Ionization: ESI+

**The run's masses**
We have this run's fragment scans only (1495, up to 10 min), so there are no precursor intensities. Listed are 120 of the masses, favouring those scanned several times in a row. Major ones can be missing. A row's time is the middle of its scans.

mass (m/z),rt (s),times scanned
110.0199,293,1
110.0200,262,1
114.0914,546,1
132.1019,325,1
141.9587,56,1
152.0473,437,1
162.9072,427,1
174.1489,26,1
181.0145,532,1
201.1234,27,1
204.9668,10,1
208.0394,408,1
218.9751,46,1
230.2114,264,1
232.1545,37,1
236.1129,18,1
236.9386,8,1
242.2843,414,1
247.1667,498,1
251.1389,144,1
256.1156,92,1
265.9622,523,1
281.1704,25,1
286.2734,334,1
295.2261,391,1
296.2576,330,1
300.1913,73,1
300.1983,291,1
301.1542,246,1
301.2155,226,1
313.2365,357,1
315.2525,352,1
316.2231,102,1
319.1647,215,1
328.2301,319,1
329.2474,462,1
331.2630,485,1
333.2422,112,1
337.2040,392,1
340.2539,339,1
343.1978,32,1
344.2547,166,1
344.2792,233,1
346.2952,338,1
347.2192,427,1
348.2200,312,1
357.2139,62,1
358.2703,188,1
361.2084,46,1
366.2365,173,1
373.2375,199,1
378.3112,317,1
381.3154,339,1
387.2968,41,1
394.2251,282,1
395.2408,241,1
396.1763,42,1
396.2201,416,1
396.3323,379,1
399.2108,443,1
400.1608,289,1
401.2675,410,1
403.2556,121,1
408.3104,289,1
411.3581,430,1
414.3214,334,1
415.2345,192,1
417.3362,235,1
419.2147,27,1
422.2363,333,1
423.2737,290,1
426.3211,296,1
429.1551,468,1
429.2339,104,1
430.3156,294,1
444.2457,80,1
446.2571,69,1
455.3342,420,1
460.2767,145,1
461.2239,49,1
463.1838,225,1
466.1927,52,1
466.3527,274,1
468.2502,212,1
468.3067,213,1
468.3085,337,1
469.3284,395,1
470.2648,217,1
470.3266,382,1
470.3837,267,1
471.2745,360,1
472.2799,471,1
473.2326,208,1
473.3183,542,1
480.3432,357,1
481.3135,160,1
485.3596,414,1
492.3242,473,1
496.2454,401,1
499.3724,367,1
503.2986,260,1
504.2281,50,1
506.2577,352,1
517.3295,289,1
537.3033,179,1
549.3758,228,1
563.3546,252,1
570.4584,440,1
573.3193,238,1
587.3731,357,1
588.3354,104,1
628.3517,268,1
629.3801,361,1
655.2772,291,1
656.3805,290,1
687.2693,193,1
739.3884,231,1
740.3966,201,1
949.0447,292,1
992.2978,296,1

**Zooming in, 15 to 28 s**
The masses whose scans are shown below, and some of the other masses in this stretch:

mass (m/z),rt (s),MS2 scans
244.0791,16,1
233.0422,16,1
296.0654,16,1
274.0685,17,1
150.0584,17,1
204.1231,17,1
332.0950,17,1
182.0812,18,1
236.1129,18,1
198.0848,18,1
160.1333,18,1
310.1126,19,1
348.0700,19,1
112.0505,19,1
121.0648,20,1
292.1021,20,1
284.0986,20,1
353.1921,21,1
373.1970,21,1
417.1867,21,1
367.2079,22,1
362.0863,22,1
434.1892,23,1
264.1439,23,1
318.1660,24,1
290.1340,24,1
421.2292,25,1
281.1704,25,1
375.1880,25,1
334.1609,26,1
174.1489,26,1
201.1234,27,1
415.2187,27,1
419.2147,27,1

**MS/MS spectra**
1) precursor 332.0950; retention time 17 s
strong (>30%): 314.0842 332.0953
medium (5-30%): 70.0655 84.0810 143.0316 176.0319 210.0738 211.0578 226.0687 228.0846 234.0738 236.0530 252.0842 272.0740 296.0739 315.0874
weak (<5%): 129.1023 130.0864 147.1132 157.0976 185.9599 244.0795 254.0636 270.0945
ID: C11H19NO9, [M+Na]+: N-acetylneuraminate or an isomer (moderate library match). CC(=O)NC1C(O)CC(O)(C(=O)O)OC1C(O)C(O)CO. Belongs to Organic oxygen compounds > Organooxygen compounds.
Fragment ions:
332.0953 precursor
314.0842 C11H17NNaO8+
272.0740 C9H15NNaO7+
270.0945 C10H17NNaO6+
254.0636 C9H13NNaO6+
252.0842 C10H15NNaO5+
244.0795 C8H15NNaO6+
228.0846 C8H15NNaO5+
226.0687 C8H13NNaO5+
211.0578 C8H12NaO5+
210.0738 C8H13NNaO4+
143.0316 C4H8NaO4+

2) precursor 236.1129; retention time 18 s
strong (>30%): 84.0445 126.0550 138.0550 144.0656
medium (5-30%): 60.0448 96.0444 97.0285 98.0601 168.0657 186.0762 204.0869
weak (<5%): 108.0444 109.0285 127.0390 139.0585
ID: [M+H]+ of C9H17NO6; probably Methyl 2-acetamido-2-deoxy-glucopyranoside, COC1OC(CO)C(O)C(O)C1NC(C)=O or a near isomer. Class: Organooxygen compounds.
Fragment ions:
204.0869 C8H14NO5+
186.0762 C8H12NO4+
168.0657 C8H10NO3+
144.0656 C6H10NO3+
138.0550 C7H8NO2+
127.0390 C6H7O3+
126.0550 C6H8NO2+
98.0601 C5H8NO+
97.0285 C5H5O2+
96.0444 C5H6NO+
84.0445 C4H6NO+
60.0448 C2H6NO+
Structure candidates for C9H17NO6 [M+H]+, most likely first:
0.30 Methyl 2-acetamido-2-deoxy-glucopyranoside, COC1OC(CO)C(O)C(O)C1NC(C)=O
0.04 COC1OC(CO)C(O)C(NC(C)=O)C1O
0.03 COC1OC(C(O)CO)C(O)C1NC(C)=O
0.63 something else

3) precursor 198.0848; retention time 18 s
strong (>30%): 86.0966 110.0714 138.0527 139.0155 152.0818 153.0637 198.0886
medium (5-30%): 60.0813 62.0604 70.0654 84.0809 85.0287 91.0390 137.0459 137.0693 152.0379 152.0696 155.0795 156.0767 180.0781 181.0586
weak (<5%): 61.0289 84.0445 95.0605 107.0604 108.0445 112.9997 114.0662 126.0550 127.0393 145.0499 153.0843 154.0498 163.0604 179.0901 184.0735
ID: Mass differences fit NH3 to 181.0586, HNCO to 155.0795, CH3NO to 153.0637. Low-mass fragments fit 156.0767 C6H10N3O2+, 137.0459 C5H5N4O+, 91.0390 C3H7O3+, 85.0287 C4H5O2+, 84.0445 C4H6NO+, 70.0654 C4H8N+, 62.0604 C2H8NO+, 61.0289 C2H5O2+, 60.0813 C3H10N+. Commonly read as 85.0287 (the acylcarnitine marker), though other structures fit.

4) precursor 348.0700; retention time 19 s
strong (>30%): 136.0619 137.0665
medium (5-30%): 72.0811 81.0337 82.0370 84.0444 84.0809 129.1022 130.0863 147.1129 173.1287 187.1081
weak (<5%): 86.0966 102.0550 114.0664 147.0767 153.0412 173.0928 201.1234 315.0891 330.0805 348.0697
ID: Elutes with scan 1, and together they fit one molecule, C11H19NO9, as [M+Na]+ there and [M+K]+ here. Going by this scan only: Formula candidates: C10H15N5O7P+, score 0.63. Top candidate: [M+H]+ of C10H14N5O7P. Assuming C10H15N5O7P+: assigned ions: 187.1081 C8H15N2O3+, 136.0619 C5H6N5+, 130.0863 C6H12NO2+, 129.1022 C6H13N2O+, 114.0664 C4H8N3O+, 102.0550 C4H8NO2+, 86.0966 C5H12N+, 84.0809 C5H10N+, 84.0444 C4H6NO+, 81.0337 C5H5O+, 72.0811 C4H10N+.

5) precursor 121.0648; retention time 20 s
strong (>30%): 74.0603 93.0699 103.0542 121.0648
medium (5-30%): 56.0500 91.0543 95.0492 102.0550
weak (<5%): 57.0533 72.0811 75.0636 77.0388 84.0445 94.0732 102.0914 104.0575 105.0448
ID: Ion formula C8H9O+; adduct and structure open. A better scan would help confirm this.
Fragment ions:
121.0648 precursor
103.0542 C8H7+
95.0492 C6H7O+
93.0699 C7H9+
91.0543 C7H7+

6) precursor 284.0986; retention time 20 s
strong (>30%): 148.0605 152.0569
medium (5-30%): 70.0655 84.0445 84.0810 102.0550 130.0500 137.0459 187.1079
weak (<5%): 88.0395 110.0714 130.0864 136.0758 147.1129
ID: [M+H]+ of C10H13N5O5; best candidate, uncertain: Guanosine, Nc1nc2c(ncn2C2OC(CO)C(O)C2O)c(=O)[nH]1.
Fragment ions:
152.0569 C5H6N5O+
148.0605 C5H10NO4+
137.0459 C5H5N4O+
136.0758 C8H10NO+
130.0500 C5H8NO3+
110.0714 C5H8N3+
102.0550 C4H8NO2+
84.0810 C5H10N+
84.0445 C4H6NO+
70.0655 C4H8N+
Structure candidates for C10H13N5O5 [M+H]+, most likely first:
0.68 Guanosine, Nc1nc2c(ncn2C2OC(CO)C(O)C2O)c(=O)[nH]1
0.32 something else

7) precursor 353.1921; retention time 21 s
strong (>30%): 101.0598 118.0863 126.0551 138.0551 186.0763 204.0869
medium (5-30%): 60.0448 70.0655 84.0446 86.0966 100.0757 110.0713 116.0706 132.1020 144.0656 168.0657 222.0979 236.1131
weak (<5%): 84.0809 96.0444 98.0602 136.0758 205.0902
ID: Formula candidates: C14H29N2O8+, score 0.65. Assuming C14H29N2O8+: assigned ions: 236.1131 C9H18NO6+, 222.0979 C8H16NO6+, 204.0869 C8H14NO5+, 186.0763 C8H12NO4+, 168.0657 C8H10NO3+, 144.0656 C6H10NO3+, 138.0551 C7H8NO2+, 136.0758 C8H10NO+, 132.1020 C6H14NO2+, 126.0551 C6H8NO2+, 118.0863 C5H12NO2+, 116.0706 C5H10NO2+, 101.0598 C5H9O2+, 100.0757 C5H10NO+, 86.0966 C5H12N+, 84.0446 C4H6NO+, 70.0655 C4H8N+, 60.0448 C2H6NO+.

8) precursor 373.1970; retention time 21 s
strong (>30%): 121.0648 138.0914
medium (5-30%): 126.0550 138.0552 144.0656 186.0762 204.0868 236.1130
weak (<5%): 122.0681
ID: Formula candidates: C17H29N2O7+, score 0.83. Assuming C17H29N2O7+: fragment formulas: 236.1130 C9H18NO6+, 204.0868 C8H14NO5+, 186.0762 C8H12NO4+, 144.0656 C6H10NO3+, 138.0914 C8H12NO+, 138.0552 C7H8NO2+, 126.0550 C6H8NO2+, 121.0648 C8H9O+.

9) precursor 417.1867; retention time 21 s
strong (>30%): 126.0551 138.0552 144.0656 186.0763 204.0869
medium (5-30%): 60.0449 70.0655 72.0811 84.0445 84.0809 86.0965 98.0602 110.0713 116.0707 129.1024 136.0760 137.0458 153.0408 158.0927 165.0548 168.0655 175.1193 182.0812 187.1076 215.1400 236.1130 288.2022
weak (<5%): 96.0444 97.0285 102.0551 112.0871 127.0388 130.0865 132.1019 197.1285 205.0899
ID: Low-mass fragments fit 168.0655 C8H10NO3+, 158.0927 C6H12N3O2+, 144.0656 C6H10NO3+, 138.0552 C7H8NO2+, 137.0458 C5H5N4O+, 136.0760 C8H10NO+, 129.1024 C6H13N2O+, 126.0551 C6H8NO2+, 116.0707 C5H10NO2+, 110.0713 C5H8N3+, 98.0602 C5H8NO+, 86.0965 C5H12N+, 84.0809 C5H10N+, 84.0445 C4H6NO+, 72.0811 C4H10N+, 70.0655 C4H8N+, 60.0449 C2H6NO+. Commonly read as 86.0965 (leucine or isoleucine immonium), 70.0655 (proline immonium), though other structures fit.

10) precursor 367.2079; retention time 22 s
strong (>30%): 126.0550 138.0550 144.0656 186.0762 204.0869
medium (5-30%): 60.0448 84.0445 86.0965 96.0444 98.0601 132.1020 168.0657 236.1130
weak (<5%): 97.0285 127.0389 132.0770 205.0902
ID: Formula candidates: C15H31N2O8+, score 0.27. Low-mass fragments fit 144.0656 C6H10NO3+, 138.0550 C7H8NO2+, 132.1020 C6H14NO2+, 126.0550 C6H8NO2+, 98.0601 C5H8NO+, 96.0444 C5H6NO+, 86.0965 C5H12N+, 84.0445 C4H6NO+, 60.0448 C2H6NO+.

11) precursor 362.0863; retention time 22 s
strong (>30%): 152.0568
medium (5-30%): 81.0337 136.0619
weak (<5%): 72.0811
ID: Likely formula C11H16N5O7P ([M+H]+, ion C11H17N5O7P+).
Fragment ions:
152.0568 C5H6N5O+
136.0619 C5H6N5+
81.0337 C5H5O+
Structure candidates for C11H16N5O7P [M+H]+, most likely first:
0.17 COP(=O)(O)OCC1OC(n2cnc3c(=O)[nH]c(N)nc32)CC1O
0.06 COC1CC(n2cnc3c(=O)[nH]c(N)nc32)OC1COP(=O)(O)O
0.77 something else

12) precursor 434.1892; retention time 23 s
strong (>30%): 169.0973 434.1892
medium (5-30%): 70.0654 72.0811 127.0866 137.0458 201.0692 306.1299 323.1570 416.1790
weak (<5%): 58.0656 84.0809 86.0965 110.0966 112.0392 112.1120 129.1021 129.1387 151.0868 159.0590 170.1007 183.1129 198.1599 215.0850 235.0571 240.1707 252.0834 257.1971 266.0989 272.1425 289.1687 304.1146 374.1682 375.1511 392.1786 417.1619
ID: Likely formula C17H31N5O4S2 ([M+H]+, ion C17H32N5O4S2+). Class: Carboxylic acids and derivatives.
Fragment ions:
434.1892 precursor
417.1619 C17H29N4O4S2+
416.1790 C17H30N5O3S2+
392.1786 C15H30N5O3S2+
375.1511 C15H27N4O3S2+
374.1682 C15H28N5O2S2+
323.1570 C12H27N4O2S2+
306.1299 C12H24N3O2S2+
304.1146 C12H22N3O2S2+
289.1687 C12H25N4O2S+
272.1425 C12H22N3O2S+
266.0989 C9H20N3O2S2+
257.1971 C12H25N4O2+
240.1707 C12H22N3O2+
198.1599 C10H20N3O+
183.1129 C9H15N2O2+
169.0973 C8H13N2O2+
159.0590 C6H11N2OS+
151.0868 C8H11N2O+
129.1387 C7H17N2+
127.0866 C6H11N2O+
112.1120 C7H14N+
112.0392 C5H6NO2+
110.0966 C7H12N+
86.0965 C5H12N+
84.0809 C5H10N+
72.0811 C4H10N+
70.0654 C4H8N+
58.0656 C3H8N+

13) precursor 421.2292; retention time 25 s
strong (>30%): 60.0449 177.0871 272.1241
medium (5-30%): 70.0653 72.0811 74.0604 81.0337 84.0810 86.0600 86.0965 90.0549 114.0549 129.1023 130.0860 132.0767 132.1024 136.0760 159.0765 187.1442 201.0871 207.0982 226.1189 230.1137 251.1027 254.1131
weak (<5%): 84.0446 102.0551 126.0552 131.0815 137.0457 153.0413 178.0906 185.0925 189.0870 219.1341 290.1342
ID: Formula candidates: C17H33N4O8+, score 0.32. Low-mass fragments fit 159.0765 C6H11N2O3+, 136.0760 C8H10NO+, 132.1024 C6H14NO2+, 129.1023 C6H13N2O+, 114.0549 C5H8NO2+, 90.0549 C3H8NO2+, 86.0965 C5H12N+, 86.0600 C4H8NO+, 84.0810 C5H10N+, 81.0337 C5H5O+, 74.0604 C3H8NO+, 72.0811 C4H10N+, 70.0653 C4H8N+, 60.0449 C2H6NO+. Commonly read as 86.0965 (leucine or isoleucine immonium), though other structures fit.

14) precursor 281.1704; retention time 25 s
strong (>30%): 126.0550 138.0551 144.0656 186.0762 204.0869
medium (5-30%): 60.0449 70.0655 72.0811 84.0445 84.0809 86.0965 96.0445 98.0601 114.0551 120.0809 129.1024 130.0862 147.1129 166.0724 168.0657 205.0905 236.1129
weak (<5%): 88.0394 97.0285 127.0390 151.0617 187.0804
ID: Ion formula probably C11H25N2O6+.
Fragment ions:
236.1129 C9H18NO6+
204.0869 C8H14NO5+
186.0762 C8H12NO4+
168.0657 C8H10NO3+
147.1129 C6H15N2O2+
144.0656 C6H10NO3+
138.0551 C7H8NO2+
130.0862 C6H12NO2+
129.1024 C6H13N2O+
126.0550 C6H8NO2+
120.0809 C8H10N+
114.0551 C5H8NO2+
98.0601 C5H8NO+
97.0285 C5H5O2+
96.0445 C5H6NO+
88.0394 C3H6NO2+
86.0965 C5H12N+
84.0809 C5H10N+
84.0445 C4H6NO+
72.0811 C4H10N+
70.0655 C4H8N+
60.0449 C2H6NO+
Structure candidates for C11H21NO6 [M+NH4]+, most likely first:
0.23 CC(=O)NC1C(OC(C)C)OC(CO)C(O)C1O
0.09 CCCOC1OC(CO)C(O)C(O)C1NC(C)=O
0.68 something else

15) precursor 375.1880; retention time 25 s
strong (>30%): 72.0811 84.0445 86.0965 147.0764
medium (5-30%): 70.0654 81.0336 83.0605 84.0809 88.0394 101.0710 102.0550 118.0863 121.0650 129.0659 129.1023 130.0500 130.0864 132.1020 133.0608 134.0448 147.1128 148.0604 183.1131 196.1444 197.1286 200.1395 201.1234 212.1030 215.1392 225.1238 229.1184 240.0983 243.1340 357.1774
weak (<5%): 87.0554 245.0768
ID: [M+H]+ of C15H26N4O7; a weak lead is Leu-Asp-Gln, CC(C)CC(N)C(=O)NC(CC(=O)O)C(=O)NC(CCC(N)=O)C(=O)O or something close to it. Class: Polypeptides.
Fragment ions:
357.1774 C15H25N4O6+
245.0768 C9H13N2O6+
243.1340 C11H19N2O4+
240.0983 C10H14N3O4+
229.1184 C10H17N2O4+
225.1238 C11H17N2O3+
215.1392 C10H19N2O3+
212.1030 C9H14N3O3+
201.1234 C9H17N2O3+
200.1395 C9H18N3O2+
197.1286 C10H17N2O2+
196.1444 C10H18N3O+
183.1131 C9H15N2O2+
148.0604 C5H10NO4+
147.1128 C6H15N2O2+
147.0764 C5H11N2O3+
134.0448 C4H8NO4+
133.0608 C4H9N2O3+
132.1020 C6H14NO2+
130.0864 C6H12NO2+
130.0500 C5H8NO3+
129.1023 C6H13N2O+
129.0659 C5H9N2O2+
121.0650 C8H9O+
118.0863 C5H12NO2+
102.0550 C4H8NO2+
101.0710 C4H9N2O+
88.0394 C3H6NO2+
87.0554 C3H7N2O+
86.0965 C5H12N+
84.0809 C5H10N+
84.0445 C4H6NO+
83.0605 C4H7N2+
81.0336 C5H5O+
72.0811 C4H10N+
70.0654 C4H8N+
Structure candidates for C15H26N4O7 [M+H]+, most likely first:
0.16 Leu-Asp-Gln, CC(C)CC(N)C(=O)NC(CC(=O)O)C(=O)NC(CCC(N)=O)C(=O)O
0.84 something else

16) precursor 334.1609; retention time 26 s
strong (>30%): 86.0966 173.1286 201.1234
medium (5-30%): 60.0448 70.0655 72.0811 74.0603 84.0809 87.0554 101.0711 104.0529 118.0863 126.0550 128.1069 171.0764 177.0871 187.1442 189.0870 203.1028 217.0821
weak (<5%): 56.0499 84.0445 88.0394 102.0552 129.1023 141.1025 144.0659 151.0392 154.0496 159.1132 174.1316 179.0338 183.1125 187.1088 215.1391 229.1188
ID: Likely formula C13H23N3O7 ([M+H]+, ion C13H24N3O7+). Class: Polypeptides.
Fragment ions:
217.0821 C8H13N2O5+
215.1391 C10H19N2O3+
203.1028 C8H15N2O4+
201.1234 C9H17N2O3+
189.0870 C7H13N2O4+
187.1442 C9H19N2O2+
179.0338 C9H7O4+
177.0871 C6H13N2O4+
173.1286 C8H17N2O2+
171.0764 C7H11N2O3+
154.0496 C7H8NO3+
151.0392 C8H7O3+
129.1023 C6H13N2O+
128.1069 C7H14NO+
126.0550 C6H8NO2+
118.0863 C5H12NO2+
101.0711 C4H9N2O+
88.0394 C3H6NO2+
87.0554 C3H7N2O+
86.0966 C5H12N+
84.0809 C5H10N+
84.0445 C4H6NO+
74.0603 C3H8NO+
72.0811 C4H10N+
70.0655 C4H8N+
60.0448 C2H6NO+
Structure candidates for C13H23N3O7 [M+H]+, most likely first:
0.11 Ser-Leu-Asp, CC(C)CC(NC(=O)C(N)CO)C(=O)NC(CC(=O)O)C(=O)O
0.03 Ser-Ile-Asp, CCC(C)C(NC(=O)C(N)CO)C(=O)NC(CC(=O)O)C(=O)O
0.86 something else

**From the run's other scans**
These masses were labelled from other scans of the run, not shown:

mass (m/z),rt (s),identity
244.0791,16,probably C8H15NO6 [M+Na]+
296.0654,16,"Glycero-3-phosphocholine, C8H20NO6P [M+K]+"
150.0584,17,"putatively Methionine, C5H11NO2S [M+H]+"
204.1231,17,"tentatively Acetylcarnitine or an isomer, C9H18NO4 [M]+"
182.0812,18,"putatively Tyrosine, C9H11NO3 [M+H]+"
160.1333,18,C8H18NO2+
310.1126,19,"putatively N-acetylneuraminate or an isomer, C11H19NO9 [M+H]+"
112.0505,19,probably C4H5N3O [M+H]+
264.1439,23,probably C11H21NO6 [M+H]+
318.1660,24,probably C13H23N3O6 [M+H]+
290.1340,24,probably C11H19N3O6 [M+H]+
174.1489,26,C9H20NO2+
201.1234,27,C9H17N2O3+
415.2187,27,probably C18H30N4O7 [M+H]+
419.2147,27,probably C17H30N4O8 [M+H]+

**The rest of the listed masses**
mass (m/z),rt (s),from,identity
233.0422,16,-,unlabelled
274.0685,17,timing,probably [M+K]+ of the molecule that gives 236.1129 (likely Methyl 2-acetamido-2-deoxy-glucopyranoside or an isomer)
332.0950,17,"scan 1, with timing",probably [M+Na]+ of the molecule that gives 310.1126 (putatively N-acetylneuraminate or an isomer)
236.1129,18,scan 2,"likely Methyl 2-acetamido-2-deoxy-glucopyranoside or an isomer, C9H17NO6 [M+H]+"
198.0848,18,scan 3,unlabelled
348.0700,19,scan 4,unlabelled
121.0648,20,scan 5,probably C8H9O+
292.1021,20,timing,probably [M+H-H2O]+ of the molecule that gives 310.1126 (putatively N-acetylneuraminate or an isomer)
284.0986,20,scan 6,"tentatively Guanosine, C10H13N5O5 [M+H]+"
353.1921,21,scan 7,unlabelled
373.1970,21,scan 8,unlabelled
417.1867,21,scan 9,unlabelled
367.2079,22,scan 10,unlabelled
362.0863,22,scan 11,probably C11H16N5O7P [M+H]+
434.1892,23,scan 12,probably C17H31N5O4S2 [M+H]+
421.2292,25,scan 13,unlabelled
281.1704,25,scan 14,tentatively C11H25N2O6+
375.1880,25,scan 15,"tentatively Leu-Asp-Gln or an isomer, C15H26N4O7 [M+H]+"
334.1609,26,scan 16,probably C13H23N3O7 [M+H]+

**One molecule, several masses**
- At 18 s, 2 masses probably come from one molecule, likely Methyl 2-acetamido-2-deoxy-glucopyranoside or an isomer (C9H17NO6): 236.1129 [M+H]+ and 274.0685 [M+K]+.
- At 19 s, 3 masses probably come from one molecule, putatively N-acetylneuraminate or an isomer (C11H19NO9): 310.1126 [M+H]+, 332.0950 [M+Na]+ and 292.1021 [M+H-H2O]+.